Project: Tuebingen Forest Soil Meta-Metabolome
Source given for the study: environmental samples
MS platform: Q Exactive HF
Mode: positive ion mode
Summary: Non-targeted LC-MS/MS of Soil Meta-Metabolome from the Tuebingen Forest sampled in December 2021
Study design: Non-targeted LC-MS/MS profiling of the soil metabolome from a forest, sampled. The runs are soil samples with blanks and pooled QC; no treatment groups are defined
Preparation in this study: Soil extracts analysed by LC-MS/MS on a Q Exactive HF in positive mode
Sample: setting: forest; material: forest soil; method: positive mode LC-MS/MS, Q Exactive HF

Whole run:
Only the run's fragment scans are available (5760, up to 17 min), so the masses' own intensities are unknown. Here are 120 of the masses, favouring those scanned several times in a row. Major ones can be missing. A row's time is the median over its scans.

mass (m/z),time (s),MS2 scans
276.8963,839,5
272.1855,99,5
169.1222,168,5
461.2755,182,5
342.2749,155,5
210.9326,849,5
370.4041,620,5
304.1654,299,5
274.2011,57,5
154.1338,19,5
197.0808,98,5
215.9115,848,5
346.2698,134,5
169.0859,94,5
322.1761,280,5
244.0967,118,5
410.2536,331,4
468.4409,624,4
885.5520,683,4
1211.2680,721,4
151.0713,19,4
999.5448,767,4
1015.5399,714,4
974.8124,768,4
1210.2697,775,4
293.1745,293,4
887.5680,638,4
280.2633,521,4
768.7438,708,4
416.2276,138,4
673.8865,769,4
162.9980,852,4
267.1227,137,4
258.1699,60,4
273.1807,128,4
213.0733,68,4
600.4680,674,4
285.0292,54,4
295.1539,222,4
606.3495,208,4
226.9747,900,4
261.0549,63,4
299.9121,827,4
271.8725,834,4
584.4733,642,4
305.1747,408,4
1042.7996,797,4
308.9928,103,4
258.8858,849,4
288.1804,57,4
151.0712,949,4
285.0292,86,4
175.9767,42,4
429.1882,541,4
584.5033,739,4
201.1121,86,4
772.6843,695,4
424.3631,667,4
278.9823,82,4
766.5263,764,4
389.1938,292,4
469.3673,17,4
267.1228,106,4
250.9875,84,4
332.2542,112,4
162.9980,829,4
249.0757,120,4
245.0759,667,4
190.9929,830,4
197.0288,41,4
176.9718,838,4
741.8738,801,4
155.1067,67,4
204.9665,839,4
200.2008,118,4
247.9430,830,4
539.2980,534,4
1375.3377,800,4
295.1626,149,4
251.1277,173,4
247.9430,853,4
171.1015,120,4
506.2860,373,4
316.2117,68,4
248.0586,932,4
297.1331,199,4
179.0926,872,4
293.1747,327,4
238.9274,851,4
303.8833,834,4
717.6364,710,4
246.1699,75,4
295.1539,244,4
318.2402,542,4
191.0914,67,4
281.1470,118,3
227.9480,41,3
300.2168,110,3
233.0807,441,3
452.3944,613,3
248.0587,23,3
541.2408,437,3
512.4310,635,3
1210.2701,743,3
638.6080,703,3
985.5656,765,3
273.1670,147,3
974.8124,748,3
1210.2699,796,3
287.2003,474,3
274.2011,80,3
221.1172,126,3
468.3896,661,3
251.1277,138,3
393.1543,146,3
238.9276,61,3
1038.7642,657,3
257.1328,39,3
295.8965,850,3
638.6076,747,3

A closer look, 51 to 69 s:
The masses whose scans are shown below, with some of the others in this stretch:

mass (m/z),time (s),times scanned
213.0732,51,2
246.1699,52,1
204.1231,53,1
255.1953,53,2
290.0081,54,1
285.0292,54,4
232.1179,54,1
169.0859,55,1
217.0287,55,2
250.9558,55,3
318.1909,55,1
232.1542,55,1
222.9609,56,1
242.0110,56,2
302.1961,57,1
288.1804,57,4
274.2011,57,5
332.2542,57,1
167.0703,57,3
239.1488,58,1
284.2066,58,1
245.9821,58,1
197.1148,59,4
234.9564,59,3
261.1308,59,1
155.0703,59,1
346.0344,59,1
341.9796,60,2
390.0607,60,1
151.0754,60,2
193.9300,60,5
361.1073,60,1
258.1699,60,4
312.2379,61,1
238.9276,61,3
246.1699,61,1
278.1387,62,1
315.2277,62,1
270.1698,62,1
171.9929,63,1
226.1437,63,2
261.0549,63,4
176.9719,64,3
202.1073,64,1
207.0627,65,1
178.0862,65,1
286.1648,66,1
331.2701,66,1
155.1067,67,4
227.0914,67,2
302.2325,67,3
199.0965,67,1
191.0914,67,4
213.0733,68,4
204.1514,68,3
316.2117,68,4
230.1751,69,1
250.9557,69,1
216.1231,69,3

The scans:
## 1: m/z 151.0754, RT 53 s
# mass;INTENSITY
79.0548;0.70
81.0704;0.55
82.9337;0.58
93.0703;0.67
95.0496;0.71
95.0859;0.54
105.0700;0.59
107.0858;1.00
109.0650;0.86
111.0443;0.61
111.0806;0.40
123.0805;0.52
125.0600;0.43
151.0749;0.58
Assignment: Ion formula C9H11O2+; adduct and structure open. (p = 1.00).
Annotated peaks: m/z 79.0548 C6H7+; m/z 81.0704 C6H9+; m/z 93.0703 C7H9+; m/z 95.0496 C6H7O+; m/z 95.0859 C7H11+; m/z 105.0700 C8H9+; m/z 107.0858 C8H11+; m/z 109.0650 C7H9O+; m/z 111.0443 C6H7O2+; m/z 125.0600 C7H9O2+; m/z 151.0749 C9H11O2+ precursor

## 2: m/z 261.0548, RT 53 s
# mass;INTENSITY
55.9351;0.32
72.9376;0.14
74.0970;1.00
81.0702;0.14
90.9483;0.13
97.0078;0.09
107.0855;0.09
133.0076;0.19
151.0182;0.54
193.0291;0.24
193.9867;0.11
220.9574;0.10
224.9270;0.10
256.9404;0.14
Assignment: By mass alone: 107.0855 C8H11+, 81.0702 C6H9+. No formula scored well. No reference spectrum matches.

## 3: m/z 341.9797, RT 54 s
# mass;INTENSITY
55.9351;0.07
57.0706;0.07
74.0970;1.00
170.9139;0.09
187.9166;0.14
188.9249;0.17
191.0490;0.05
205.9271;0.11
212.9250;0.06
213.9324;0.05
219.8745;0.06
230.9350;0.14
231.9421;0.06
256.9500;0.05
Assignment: Likely inorganic or metal-containing ion. (p = 0.80)

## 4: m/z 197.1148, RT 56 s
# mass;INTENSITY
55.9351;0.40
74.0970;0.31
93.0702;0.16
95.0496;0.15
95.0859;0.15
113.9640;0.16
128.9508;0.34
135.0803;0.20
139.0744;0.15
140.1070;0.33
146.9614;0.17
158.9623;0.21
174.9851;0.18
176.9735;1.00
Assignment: By mass alone: 140.1070 C8H14NO+. No formula scored well. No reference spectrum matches.

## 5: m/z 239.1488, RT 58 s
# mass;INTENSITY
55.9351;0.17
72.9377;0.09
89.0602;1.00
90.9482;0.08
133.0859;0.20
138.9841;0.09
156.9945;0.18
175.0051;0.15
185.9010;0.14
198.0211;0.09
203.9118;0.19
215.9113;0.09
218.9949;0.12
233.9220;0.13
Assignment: [M+H]+ of C10H22O6; a weak lead is pentaethylene glycol, OCCOCCOCCOCCOCCO or something close to it. (p = 0.64).
Chance of each structure for C10H22O6 [M+H]+: 0.43 pentaethylene glycol, OCCOCCOCCOCCOCCO; 0.57 something else
Annotated peaks: m/z 89.0602 C4H9O2+

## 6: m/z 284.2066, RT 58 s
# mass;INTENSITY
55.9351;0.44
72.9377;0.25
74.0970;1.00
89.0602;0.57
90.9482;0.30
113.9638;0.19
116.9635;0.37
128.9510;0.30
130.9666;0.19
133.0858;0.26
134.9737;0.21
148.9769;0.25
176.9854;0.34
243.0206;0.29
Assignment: Ion formula C12H30NO6+; adduct and structure open. This scan alone may not settle the call. Some main peaks are unassigned, so the spectrum may be mixed.

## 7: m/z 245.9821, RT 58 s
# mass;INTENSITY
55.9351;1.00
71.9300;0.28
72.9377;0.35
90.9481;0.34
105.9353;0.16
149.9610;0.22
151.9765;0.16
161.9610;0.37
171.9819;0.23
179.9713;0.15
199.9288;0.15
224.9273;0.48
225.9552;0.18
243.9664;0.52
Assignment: Likely inorganic or metal-containing ion. (p = 0.80)

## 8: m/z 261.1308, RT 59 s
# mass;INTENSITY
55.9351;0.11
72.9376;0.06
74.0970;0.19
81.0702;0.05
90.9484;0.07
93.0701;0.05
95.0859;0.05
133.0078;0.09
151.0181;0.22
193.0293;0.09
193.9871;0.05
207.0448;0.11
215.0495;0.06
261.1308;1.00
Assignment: Appears at about the same time as scan 5, and together they fit one molecule, C10H22O6, as [M+H]+ there and [M+Na]+ here. So this ion is probably C10H22NaO6+.

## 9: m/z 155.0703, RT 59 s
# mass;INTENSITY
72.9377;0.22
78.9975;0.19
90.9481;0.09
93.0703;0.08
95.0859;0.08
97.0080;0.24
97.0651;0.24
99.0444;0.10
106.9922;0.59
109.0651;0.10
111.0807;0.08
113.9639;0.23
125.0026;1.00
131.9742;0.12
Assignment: Ion formula probably C8H11O3+. The call may need more than this one scan. Some main peaks are unassigned, so the spectrum may be mixed.

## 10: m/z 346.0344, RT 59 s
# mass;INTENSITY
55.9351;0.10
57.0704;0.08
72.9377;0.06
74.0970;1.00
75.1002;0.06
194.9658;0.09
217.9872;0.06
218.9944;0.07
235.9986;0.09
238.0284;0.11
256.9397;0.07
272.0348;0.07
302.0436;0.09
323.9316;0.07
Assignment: By mass alone: 74.0970 C4H12N+, 57.0704 C4H9+. No formula scored well. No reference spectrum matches.

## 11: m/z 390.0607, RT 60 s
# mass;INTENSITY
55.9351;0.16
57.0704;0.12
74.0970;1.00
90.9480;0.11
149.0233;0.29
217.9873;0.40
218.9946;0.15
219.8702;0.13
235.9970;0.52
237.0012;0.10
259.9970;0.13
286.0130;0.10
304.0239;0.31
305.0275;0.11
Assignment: By mass alone: 149.0233 C8H5O3+, 74.0970 C4H12N+, 57.0704 C4H9+. Often a marker: 149.0233 (phthalate); isomers are possible. No formula scored well. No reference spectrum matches.

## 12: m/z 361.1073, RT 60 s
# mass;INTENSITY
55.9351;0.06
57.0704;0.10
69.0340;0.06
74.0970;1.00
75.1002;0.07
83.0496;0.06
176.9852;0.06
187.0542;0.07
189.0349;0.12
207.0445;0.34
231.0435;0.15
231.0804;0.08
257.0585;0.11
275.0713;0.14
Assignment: By mass alone: 83.0496 C5H7O+, 74.0970 C4H12N+, 69.0340 C4H5O+, 57.0704 C4H9+. No formula scored well. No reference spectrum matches.

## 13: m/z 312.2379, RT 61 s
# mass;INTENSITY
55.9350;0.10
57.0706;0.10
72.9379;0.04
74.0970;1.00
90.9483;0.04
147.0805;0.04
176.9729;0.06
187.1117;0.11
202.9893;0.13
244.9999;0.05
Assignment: Ion formula probably C14H34NO6+. The call may need more than this one scan. (p = 0.67).
Annotated peaks: m/z 57.0706 C4H9+

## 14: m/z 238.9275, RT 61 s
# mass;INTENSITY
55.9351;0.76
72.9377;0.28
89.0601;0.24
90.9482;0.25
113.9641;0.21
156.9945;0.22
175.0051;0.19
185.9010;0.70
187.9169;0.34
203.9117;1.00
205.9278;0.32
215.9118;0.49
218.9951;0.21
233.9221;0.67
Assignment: Likely inorganic or metal-containing ion. (p = 0.80)

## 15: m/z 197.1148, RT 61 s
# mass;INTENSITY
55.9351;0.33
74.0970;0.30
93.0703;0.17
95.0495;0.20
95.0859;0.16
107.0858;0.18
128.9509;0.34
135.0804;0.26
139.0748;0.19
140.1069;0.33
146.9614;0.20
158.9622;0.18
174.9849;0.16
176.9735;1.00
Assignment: By mass alone: 140.1069 C8H14NO+, 74.0970 C4H12N+. No formula scored well. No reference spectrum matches.

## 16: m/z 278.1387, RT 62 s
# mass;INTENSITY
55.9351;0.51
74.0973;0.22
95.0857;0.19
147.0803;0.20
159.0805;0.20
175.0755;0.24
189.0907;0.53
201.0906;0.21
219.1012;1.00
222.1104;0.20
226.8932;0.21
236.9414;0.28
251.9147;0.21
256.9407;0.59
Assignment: Ion formula probably C15H20NO4+. (p = 0.88).
Annotated peaks: m/z 74.0973 C4H12N+; m/z 95.0857 C7H11+; m/z 159.0805 C11H11O+; m/z 175.0755 C11H11O2+; m/z 189.0907 C12H13O2+; m/z 201.0906 C13H13O2+; m/z 219.1012 C13H15O3+

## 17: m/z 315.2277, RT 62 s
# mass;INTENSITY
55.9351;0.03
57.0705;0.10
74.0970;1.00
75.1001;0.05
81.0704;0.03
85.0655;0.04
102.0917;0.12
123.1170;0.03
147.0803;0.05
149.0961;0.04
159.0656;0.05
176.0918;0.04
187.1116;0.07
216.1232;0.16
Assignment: Ion formula probably C16H31N2O4+. (p = 0.63).
Annotated peaks: m/z 57.0705 C4H9+; m/z 74.0970 C4H12N+; m/z 102.0917 C5H12NO+; m/z 159.0656 C7H11O4+; m/z 176.0918 C7H14NO4+; m/z 187.1116 C13H15O+; m/z 216.1232 C10H18NO4+

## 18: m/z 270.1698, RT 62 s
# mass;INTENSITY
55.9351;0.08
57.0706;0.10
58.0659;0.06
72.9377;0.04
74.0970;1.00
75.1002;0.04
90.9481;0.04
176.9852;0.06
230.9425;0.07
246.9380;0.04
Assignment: Ion formula probably C14H24NO4+. This ion alone may not settle the call. (p = 0.88).
Annotated peaks: m/z 57.0706 C4H9+; m/z 58.0659 C3H8N+; m/z 74.0970 C4H12N+

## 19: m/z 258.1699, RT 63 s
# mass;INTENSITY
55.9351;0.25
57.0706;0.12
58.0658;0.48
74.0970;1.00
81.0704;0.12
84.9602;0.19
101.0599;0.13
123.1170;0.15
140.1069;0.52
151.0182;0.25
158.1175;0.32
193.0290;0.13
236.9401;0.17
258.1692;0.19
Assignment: Ion formula probably C13H24NO4+. (p = 0.84).
Annotated peaks: m/z 57.0706 C4H9+; m/z 58.0658 C3H8N+; m/z 74.0970 C4H12N+; m/z 81.0704 C6H9+; m/z 101.0599 C5H9O2+; m/z 123.1170 C9H15+; m/z 140.1069 C8H14NO+; m/z 158.1175 C8H16NO2+; m/z 258.1692 C13H24NO4+ precursor

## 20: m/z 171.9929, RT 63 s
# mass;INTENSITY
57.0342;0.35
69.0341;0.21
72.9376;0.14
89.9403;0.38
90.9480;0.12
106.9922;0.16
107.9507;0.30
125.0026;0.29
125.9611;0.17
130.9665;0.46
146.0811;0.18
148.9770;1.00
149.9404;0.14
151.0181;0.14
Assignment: Probably not a sample metabolite as such: iron adduct ion, FeC4H8N2O2+. (p = 0.94)

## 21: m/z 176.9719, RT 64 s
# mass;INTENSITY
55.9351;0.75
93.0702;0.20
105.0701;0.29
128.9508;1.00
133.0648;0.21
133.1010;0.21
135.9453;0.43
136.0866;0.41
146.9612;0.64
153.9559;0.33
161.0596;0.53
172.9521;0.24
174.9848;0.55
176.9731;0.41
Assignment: Probably not a sample metabolite as such: iron adduct ion, FeC4H6N2ONa+. (p = 0.95)

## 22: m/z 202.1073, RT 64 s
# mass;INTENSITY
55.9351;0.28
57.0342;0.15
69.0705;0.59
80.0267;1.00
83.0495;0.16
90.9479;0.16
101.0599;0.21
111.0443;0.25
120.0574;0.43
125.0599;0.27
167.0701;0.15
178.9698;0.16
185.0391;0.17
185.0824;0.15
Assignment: Ion formula C9H16NO4+; adduct and structure open. (p = 0.97).
Annotated peaks: m/z 57.0342 C3H5O+; m/z 69.0705 C5H9+; m/z 80.0267 C5H4O+•; m/z 83.0495 C5H7O+; m/z 101.0599 C5H9O2+; m/z 111.0443 C6H7O2+; m/z 120.0574 C8H8O+•; m/z 125.0599 C7H9O2+; m/z 167.0701 C9H11O3+

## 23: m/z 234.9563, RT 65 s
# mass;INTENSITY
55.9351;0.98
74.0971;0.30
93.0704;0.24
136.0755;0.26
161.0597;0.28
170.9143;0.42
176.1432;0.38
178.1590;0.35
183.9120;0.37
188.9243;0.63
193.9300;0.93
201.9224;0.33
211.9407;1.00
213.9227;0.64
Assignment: Probably not a sample metabolite as such: iron adduct ion, FeC5H8N2O3Cl+. (p = 0.69)

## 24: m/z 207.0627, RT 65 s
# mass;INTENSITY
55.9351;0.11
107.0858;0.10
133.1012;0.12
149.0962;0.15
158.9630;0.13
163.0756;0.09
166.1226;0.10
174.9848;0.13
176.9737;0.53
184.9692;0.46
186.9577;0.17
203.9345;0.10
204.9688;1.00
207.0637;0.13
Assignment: Ion formula C9H12NaO4+; adduct and structure open. This ion alone may not settle the call. Some main peaks are unassigned, so the spectrum may be mixed.

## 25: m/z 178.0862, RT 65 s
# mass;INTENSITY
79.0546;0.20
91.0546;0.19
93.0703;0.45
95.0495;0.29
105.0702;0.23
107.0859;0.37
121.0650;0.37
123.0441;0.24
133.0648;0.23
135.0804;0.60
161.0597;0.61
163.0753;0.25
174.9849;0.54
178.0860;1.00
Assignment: Ion formula C10H12NO2+; adduct and structure open. (p = 0.95).
Annotated peaks: m/z 79.0546 C6H7+; m/z 91.0546 C7H7+; m/z 93.0703 C7H9+; m/z 95.0495 C6H7O+; m/z 105.0702 C8H9+; m/z 107.0859 C8H11+; m/z 121.0650 C8H9O+; m/z 123.0441 C7H7O2+; m/z 133.0648 C9H9O+; m/z 161.0597 C10H9O2+; m/z 178.0860 C10H12NO2+ precursor

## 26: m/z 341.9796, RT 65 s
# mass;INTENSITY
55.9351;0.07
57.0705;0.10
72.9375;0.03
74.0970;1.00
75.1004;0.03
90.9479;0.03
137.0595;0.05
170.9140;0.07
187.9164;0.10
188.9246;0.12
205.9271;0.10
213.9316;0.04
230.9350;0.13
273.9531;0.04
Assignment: Likely inorganic or metal-containing ion. (p = 0.80)

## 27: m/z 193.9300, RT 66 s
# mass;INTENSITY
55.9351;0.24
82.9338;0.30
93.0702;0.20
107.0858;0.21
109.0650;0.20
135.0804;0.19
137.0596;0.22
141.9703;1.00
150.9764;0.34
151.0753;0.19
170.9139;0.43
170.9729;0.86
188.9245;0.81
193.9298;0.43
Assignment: Likely inorganic or metal-containing ion. This scan alone may not settle the call. (p = 0.78)

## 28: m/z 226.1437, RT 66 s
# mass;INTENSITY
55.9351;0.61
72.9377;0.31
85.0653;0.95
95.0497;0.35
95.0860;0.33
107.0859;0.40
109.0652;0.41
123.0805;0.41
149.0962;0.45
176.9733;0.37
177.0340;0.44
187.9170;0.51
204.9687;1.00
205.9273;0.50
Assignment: Ion formula C12H20NO3+; adduct and structure open. (p = 0.98).
Annotated peaks: m/z 85.0653 C5H9O+; m/z 95.0497 C6H7O+; m/z 95.0860 C7H11+; m/z 107.0859 C8H11+; m/z 109.0652 C7H9O+

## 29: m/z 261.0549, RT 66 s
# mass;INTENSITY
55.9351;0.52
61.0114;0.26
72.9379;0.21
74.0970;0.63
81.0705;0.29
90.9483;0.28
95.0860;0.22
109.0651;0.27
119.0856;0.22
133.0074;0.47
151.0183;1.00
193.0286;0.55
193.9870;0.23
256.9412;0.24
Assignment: By mass alone: 109.0651 C7H9O+, 95.0860 C7H11+, 81.0705 C6H9+. No formula scored well. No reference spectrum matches.

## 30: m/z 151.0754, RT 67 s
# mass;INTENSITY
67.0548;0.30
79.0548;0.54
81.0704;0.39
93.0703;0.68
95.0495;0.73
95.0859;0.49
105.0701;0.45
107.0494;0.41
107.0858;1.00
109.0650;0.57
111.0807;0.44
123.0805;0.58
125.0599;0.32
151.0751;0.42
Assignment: Ion formula C9H11O2+; adduct and structure open. (p = 1.00).
Annotated peaks: m/z 67.0548 C5H7+; m/z 79.0548 C6H7+; m/z 81.0704 C6H9+; m/z 93.0703 C7H9+; m/z 95.0495 C6H7O+; m/z 95.0859 C7H11+; m/z 105.0701 C8H9+; m/z 107.0494 C7H7O+; m/z 107.0858 C8H11+; m/z 109.0650 C7H9O+; m/z 125.0599 C7H9O2+; m/z 151.0751 C9H11O2+ precursor

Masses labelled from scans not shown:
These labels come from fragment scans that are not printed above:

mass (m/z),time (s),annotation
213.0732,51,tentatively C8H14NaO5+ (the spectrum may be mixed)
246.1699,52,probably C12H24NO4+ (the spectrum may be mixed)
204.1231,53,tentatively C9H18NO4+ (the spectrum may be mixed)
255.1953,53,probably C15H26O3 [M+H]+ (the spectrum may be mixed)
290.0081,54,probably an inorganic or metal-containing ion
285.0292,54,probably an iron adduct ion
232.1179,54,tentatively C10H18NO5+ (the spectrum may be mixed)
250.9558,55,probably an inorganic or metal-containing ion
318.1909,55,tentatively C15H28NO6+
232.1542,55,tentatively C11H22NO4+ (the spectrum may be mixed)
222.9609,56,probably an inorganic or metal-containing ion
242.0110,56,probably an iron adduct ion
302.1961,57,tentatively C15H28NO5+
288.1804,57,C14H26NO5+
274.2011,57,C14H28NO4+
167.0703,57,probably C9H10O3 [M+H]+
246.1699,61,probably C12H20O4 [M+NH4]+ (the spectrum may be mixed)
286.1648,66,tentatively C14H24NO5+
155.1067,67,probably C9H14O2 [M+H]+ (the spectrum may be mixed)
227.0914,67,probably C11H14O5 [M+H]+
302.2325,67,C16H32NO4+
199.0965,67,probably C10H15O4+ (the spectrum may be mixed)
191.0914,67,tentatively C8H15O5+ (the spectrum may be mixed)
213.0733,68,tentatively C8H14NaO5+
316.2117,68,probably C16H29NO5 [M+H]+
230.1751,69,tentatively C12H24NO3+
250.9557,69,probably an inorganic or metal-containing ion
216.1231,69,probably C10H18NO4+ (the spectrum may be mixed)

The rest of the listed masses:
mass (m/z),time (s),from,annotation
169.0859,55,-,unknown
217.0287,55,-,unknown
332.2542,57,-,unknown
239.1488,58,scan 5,"tentatively pentaethylene glycol or an isomer, C10H22O6 [M+H]+, usually a lab contaminant"
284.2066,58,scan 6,probably C12H30NO6+ (the spectrum may be mixed)
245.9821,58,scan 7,probably an inorganic or metal-containing ion
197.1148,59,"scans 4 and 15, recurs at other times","unknown (perhaps background, or a peak's tail)"
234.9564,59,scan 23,probably an iron adduct ion
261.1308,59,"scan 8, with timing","probably [M+Na]+ of the molecule that gives 239.1488 (tentatively pentaethylene glycol or an isomer), usually a lab contaminant"
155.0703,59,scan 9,tentatively C8H11O3+ (the spectrum may be mixed)
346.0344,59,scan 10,unknown
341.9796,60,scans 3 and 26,probably an inorganic or metal-containing ion
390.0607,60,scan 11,unknown
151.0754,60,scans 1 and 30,C9H11O2+
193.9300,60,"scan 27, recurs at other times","probably an inorganic or metal-containing ion (perhaps background, or a peak's tail)"
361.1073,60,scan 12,unknown
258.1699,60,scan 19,tentatively C13H24NO4+
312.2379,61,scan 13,tentatively C14H34NO6+
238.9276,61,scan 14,probably an inorganic or metal-containing ion
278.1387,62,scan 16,tentatively C15H20NO4+
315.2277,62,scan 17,tentatively C16H31N2O4+
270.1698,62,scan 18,tentatively C14H24NO4+
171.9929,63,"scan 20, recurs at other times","probably an iron adduct ion (perhaps background, or a peak's tail)"
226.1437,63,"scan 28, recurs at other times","C12H20NO3+ (perhaps background, or a peak's tail)"
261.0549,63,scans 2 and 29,unknown
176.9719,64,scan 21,probably an iron adduct ion
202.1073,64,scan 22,C9H16NO4+
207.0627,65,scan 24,probably C9H12NaO4+ (the spectrum may be mixed)
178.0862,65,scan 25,C10H12NO2+
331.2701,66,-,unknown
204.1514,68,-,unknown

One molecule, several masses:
- At 58 s, 2 masses probably come from one molecule, tentatively pentaethylene glycol or an isomer (C10H22O6), usually a lab contaminant: 239.1488 [M+H]+ and 261.1308 [M+Na]+.